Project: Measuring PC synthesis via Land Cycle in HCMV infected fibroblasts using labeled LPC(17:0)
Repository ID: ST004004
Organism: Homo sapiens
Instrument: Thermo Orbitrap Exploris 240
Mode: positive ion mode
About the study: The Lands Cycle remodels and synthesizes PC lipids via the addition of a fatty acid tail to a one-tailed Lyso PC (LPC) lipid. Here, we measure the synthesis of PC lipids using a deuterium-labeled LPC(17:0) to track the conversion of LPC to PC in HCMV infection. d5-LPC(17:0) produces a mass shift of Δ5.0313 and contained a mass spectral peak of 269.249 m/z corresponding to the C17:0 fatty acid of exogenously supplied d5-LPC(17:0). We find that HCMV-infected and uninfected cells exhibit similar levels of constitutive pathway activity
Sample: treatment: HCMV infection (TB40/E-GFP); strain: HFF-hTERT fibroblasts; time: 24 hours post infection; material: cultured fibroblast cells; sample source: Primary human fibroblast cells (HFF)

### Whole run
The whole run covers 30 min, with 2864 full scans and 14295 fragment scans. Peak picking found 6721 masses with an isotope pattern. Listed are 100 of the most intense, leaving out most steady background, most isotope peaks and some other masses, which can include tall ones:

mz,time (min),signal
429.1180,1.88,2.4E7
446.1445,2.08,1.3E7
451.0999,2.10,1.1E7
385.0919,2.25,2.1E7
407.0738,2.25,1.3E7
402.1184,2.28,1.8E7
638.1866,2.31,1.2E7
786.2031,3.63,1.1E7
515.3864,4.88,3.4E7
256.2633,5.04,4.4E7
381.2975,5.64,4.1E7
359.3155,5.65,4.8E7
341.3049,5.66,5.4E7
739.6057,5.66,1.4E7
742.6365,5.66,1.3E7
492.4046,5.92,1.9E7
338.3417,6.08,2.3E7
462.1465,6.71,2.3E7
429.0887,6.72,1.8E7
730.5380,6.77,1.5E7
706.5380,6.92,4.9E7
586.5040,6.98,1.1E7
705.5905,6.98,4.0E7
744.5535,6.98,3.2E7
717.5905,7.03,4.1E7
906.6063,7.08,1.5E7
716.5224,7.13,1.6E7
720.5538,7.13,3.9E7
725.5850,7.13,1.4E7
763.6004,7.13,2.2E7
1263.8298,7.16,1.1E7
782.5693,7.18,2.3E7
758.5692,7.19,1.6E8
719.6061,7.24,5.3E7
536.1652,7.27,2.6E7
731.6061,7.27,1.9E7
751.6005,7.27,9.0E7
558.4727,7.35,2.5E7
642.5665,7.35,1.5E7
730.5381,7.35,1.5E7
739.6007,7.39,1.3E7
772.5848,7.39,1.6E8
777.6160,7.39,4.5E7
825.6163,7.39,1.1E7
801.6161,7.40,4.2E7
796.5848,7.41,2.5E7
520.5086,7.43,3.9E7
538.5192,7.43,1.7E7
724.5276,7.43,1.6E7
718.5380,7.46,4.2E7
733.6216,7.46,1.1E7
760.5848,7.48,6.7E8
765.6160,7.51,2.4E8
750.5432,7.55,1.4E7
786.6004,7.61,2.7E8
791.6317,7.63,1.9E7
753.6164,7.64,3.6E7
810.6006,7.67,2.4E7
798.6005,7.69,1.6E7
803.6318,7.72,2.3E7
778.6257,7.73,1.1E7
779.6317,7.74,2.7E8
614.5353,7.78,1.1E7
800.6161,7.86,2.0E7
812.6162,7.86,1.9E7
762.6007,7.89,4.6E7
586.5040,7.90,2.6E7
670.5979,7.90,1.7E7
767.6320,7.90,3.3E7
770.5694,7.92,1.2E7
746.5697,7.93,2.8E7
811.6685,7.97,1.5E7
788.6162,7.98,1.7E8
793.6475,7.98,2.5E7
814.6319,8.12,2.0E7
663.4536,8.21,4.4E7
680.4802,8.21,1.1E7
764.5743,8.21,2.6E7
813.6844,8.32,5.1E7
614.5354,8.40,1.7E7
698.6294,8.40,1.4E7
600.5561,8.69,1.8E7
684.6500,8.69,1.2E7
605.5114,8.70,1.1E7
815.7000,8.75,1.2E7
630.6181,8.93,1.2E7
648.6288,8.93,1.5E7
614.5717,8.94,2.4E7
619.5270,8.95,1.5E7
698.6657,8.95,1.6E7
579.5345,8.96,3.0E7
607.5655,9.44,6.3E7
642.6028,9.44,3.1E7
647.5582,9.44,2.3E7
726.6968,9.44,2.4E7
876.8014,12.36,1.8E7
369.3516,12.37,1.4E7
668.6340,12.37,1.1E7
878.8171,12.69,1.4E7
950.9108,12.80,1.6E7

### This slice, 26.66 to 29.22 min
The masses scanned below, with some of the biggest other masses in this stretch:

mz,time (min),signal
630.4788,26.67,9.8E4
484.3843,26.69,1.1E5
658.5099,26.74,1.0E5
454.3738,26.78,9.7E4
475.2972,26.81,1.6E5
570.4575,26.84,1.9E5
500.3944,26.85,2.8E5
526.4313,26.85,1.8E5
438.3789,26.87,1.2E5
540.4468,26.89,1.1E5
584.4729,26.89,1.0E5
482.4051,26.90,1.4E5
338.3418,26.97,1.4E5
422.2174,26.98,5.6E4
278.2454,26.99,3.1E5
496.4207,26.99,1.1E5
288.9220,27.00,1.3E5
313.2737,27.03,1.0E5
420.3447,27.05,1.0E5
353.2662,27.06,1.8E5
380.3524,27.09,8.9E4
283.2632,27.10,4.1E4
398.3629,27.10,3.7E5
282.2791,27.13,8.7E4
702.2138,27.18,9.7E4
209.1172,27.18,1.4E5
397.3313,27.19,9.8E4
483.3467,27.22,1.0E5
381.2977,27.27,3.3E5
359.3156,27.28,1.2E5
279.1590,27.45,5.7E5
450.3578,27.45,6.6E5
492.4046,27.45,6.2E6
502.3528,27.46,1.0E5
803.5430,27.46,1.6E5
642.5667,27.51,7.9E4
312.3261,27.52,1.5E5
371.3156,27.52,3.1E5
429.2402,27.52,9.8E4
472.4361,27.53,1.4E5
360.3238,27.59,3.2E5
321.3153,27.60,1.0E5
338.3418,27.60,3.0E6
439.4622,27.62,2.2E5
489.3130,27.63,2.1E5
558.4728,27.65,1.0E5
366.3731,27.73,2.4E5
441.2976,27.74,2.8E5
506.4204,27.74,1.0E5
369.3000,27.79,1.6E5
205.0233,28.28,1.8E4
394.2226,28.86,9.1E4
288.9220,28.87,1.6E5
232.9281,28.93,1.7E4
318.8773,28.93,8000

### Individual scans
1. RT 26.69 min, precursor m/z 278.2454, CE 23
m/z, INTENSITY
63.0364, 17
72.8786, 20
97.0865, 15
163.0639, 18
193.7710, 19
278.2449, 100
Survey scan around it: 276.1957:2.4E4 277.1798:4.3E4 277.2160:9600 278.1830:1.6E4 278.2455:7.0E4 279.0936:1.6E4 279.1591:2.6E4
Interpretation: Ion formula probably C16H33NNaO+. Another ion of the same compound would help confirm this.

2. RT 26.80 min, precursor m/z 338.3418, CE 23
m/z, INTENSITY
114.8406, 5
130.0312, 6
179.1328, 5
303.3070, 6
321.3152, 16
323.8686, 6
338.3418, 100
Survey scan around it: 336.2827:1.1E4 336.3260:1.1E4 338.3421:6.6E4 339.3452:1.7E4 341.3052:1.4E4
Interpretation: Ion formula probably C22H44NO+.

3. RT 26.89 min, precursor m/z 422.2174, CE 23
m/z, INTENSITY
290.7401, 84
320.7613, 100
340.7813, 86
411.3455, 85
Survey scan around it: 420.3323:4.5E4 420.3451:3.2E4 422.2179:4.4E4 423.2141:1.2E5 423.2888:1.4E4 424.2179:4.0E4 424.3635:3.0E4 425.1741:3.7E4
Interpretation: Ion formula probably C22H32NO7+. Another ion of the same compound would help confirm this. Much of the strong signal is not assigned to this ion.

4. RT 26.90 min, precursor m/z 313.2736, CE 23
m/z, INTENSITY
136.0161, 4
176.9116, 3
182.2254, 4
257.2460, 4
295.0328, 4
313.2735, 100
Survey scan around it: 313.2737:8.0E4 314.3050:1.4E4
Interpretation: Ion formula probably C19H37O3+.

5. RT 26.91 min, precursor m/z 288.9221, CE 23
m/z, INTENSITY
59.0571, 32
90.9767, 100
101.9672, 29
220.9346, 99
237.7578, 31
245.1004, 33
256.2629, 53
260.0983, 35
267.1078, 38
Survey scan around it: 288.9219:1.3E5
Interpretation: Likely inorganic or metal-containing ion. This scan alone may not settle the call. Estimated probability 0.78.

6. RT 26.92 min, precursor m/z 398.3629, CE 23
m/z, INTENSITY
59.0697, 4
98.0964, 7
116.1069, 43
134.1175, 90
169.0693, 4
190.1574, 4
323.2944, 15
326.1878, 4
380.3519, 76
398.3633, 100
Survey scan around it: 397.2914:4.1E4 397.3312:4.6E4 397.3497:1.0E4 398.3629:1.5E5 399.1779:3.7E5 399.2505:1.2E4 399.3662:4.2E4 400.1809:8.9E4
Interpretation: A weak lead: FA 18:1 amide of diisopropanolamine, C24H47NO3, [M+H]+. Estimated probability 0.62.
Peak formulas, by exact mass:
- 398.3633 = C24H48NO3+ precursor
- 380.3519 = C24H46NO2+
- 323.2944 = C21H39O2+
- 134.1175 = C6H16NO2+
- 116.1069 = C6H14NO+
- 98.0964 = C6H12N+

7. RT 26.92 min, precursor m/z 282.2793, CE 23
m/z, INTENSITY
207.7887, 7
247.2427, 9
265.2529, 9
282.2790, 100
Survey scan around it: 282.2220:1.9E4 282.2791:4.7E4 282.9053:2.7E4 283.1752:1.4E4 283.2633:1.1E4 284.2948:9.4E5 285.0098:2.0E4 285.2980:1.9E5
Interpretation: The ion is C18H36NO+. Estimated probability 0.99.
Peak formulas, by exact mass:
- 282.2790 = C18H36NO+ precursor
- 265.2529 = C18H33O+
- 247.2427 = C18H31+

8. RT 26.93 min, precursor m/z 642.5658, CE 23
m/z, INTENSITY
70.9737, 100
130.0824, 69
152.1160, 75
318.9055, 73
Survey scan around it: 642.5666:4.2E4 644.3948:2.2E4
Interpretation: Ion formula probably C38H76NO6+. This scan alone may not settle the call. Much of the strong signal is not assigned to this ion.

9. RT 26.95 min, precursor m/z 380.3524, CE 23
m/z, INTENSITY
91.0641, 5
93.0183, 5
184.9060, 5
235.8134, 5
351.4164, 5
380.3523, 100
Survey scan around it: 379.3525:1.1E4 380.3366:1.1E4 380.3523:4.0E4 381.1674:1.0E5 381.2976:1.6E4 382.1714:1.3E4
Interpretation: Ion formula probably C24H46NO2+. This scan alone may not settle the call.

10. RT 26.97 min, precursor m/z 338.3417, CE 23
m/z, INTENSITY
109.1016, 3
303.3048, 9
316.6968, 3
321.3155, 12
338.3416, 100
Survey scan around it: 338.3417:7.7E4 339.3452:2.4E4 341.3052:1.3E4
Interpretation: The ion is C22H44NO+. Estimated probability 0.97.
Peak formulas, by exact mass:
- 338.3416 = C22H44NO+ precursor
- 321.3155 = C22H41O+
- 303.3048 = C22H39+
- 109.1016 = C8H13+

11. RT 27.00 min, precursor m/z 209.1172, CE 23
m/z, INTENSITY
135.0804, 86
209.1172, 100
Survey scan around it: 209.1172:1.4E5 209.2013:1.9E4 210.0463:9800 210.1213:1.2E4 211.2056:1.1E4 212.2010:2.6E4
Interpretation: The ion is C12H17O3+. Estimated probability 0.97.
Peak formulas, by exact mass:
- 209.1172 = C12H17O3+ precursor
- 135.0804 = C9H11O+

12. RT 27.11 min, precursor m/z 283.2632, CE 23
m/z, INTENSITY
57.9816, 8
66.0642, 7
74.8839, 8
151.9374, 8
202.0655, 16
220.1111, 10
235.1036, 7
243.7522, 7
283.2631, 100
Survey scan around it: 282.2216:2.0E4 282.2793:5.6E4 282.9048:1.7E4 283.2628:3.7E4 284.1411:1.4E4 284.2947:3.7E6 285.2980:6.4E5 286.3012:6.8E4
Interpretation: Ion formula probably C18H35O2+. May be an in-source fragment.

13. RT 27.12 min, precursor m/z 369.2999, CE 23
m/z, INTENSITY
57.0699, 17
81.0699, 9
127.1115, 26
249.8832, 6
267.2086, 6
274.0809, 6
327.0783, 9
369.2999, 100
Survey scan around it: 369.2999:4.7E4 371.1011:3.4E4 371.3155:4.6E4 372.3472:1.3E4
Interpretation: The ion is C22H41O4+. Estimated probability 0.98.
Peak formulas, by exact mass:
- 369.2999 = C22H41O4+ precursor
- 127.1115 = C8H15O+
- 81.0699 = C6H9+
- 57.0699 = C4H9+

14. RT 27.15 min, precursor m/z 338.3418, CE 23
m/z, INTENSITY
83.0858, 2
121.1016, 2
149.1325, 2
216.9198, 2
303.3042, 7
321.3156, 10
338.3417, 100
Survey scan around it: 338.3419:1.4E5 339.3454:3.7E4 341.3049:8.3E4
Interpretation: The ion is C22H44NO+. Estimated probability 0.98.
Peak formulas, by exact mass:
- 338.3417 = C22H44NO+ precursor
- 321.3156 = C22H41O+
- 303.3042 = C22H39+
- 149.1325 = C11H17+
- 121.1016 = C9H13+
- 83.0858 = C6H11+

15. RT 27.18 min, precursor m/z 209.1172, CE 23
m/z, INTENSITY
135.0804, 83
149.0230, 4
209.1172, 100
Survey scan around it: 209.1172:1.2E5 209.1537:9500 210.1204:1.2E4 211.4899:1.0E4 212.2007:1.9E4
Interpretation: The ion is C12H17O3+. Estimated probability 0.96.
Peak formulas, by exact mass:
- 209.1172 = C12H17O3+ precursor
- 135.0804 = C9H11O+

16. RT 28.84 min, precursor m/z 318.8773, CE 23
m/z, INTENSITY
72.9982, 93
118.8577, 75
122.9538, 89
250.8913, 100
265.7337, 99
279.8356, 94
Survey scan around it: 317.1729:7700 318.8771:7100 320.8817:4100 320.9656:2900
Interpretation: Likely inorganic or metal-containing ion. Estimated probability 0.65.

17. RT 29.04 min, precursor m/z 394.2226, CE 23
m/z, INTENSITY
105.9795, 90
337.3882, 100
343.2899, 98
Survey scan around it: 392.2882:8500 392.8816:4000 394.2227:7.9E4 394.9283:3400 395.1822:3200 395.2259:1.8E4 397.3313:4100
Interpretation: Ion formula probably C21H32NO6+. Another ion of the same compound would help confirm this. Much of the strong signal is not assigned to this ion.

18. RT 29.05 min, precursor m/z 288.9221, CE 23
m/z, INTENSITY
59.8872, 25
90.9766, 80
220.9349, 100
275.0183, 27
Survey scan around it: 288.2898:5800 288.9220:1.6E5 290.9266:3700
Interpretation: Likely inorganic or metal-containing ion. Estimated probability 0.65.

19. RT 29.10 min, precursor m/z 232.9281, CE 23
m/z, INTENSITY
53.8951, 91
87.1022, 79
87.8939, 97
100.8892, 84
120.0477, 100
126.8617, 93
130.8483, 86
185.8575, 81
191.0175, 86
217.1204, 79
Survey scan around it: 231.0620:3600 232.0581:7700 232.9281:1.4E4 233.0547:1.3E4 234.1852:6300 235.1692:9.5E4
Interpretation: Likely inorganic or metal-containing ion. Estimated probability 0.65.

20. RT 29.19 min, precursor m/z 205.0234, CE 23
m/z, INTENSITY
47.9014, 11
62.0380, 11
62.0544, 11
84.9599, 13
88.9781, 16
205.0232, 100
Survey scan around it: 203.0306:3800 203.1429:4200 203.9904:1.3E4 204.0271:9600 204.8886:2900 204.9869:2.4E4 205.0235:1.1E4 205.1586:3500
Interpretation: Likely inorganic or metal-containing ion. Estimated probability 0.65. The spectrum may be mixed.

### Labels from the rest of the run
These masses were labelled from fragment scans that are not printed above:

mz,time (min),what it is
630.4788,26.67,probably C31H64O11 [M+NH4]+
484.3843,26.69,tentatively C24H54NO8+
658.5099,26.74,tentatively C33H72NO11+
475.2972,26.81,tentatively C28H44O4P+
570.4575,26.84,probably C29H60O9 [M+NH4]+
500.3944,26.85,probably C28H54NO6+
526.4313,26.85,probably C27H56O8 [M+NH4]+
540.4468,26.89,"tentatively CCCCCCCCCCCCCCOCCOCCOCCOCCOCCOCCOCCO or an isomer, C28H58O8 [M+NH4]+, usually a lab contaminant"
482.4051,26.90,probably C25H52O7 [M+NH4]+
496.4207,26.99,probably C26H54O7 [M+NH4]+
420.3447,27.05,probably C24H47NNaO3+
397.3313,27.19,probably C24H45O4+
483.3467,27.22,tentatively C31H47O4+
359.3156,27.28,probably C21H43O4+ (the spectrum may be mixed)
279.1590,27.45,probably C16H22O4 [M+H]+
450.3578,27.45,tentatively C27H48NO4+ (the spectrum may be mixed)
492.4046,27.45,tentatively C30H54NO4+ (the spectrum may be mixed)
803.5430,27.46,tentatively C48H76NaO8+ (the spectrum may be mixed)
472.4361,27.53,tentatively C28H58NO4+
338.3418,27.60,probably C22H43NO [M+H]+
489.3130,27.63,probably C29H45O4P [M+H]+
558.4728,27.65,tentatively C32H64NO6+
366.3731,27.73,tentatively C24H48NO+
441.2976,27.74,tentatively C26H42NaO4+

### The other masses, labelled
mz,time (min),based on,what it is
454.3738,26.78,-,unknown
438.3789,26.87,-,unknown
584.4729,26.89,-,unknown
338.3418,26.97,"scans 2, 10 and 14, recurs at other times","tentatively C22H44NO+ (perhaps background, or a peak's tail)"
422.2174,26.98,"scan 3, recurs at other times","tentatively C22H32NO7+ (the spectrum may be mixed) (perhaps background, or a peak's tail)"
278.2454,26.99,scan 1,tentatively C16H33NNaO+
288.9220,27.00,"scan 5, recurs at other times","probably an inorganic or metal-containing ion (perhaps background, or a peak's tail)"
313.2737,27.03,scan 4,tentatively C19H37O3+
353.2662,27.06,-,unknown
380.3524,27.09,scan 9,tentatively C24H46NO2+
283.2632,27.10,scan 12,tentatively C18H35O2+
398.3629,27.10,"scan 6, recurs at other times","tentatively FA 18:1 amide of diisopropanolamine, C24H47NO3 [M+H]+, usually a lab contaminant (perhaps background, or a peak's tail)"
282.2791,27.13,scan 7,C18H36NO+
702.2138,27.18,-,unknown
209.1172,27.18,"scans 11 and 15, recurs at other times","C12H17O3+ (perhaps background, or a peak's tail)"
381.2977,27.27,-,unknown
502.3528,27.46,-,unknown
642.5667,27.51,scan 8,tentatively C38H76NO6+ (the spectrum may be mixed)
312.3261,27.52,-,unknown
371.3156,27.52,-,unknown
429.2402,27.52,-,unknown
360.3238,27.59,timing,probably [M+Na]+ of the molecule that gives 338.3418 (C22H43NO)
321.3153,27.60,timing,probably [M+H-NH3]+ of the molecule that gives 338.3418 (C22H43NO)
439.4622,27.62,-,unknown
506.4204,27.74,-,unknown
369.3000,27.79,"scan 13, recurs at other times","C22H41O4+ (perhaps background, or a peak's tail)"
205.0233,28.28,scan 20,probably an inorganic or metal-containing ion
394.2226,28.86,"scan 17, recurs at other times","tentatively C21H32NO6+ (the spectrum may be mixed) (perhaps background, or a peak's tail)"
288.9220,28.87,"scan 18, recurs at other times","probably an inorganic or metal-containing ion (perhaps background, or a peak's tail)"
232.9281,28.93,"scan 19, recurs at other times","probably an inorganic or metal-containing ion (perhaps background, or a peak's tail)"
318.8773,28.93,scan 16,probably an inorganic or metal-containing ion

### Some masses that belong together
- At 27.60 min, 3 masses probably come from one molecule, C22H43NO: 338.3418 [M+H]+, 360.3238 [M+Na]+ and 321.3153 [M+H-NH3]+.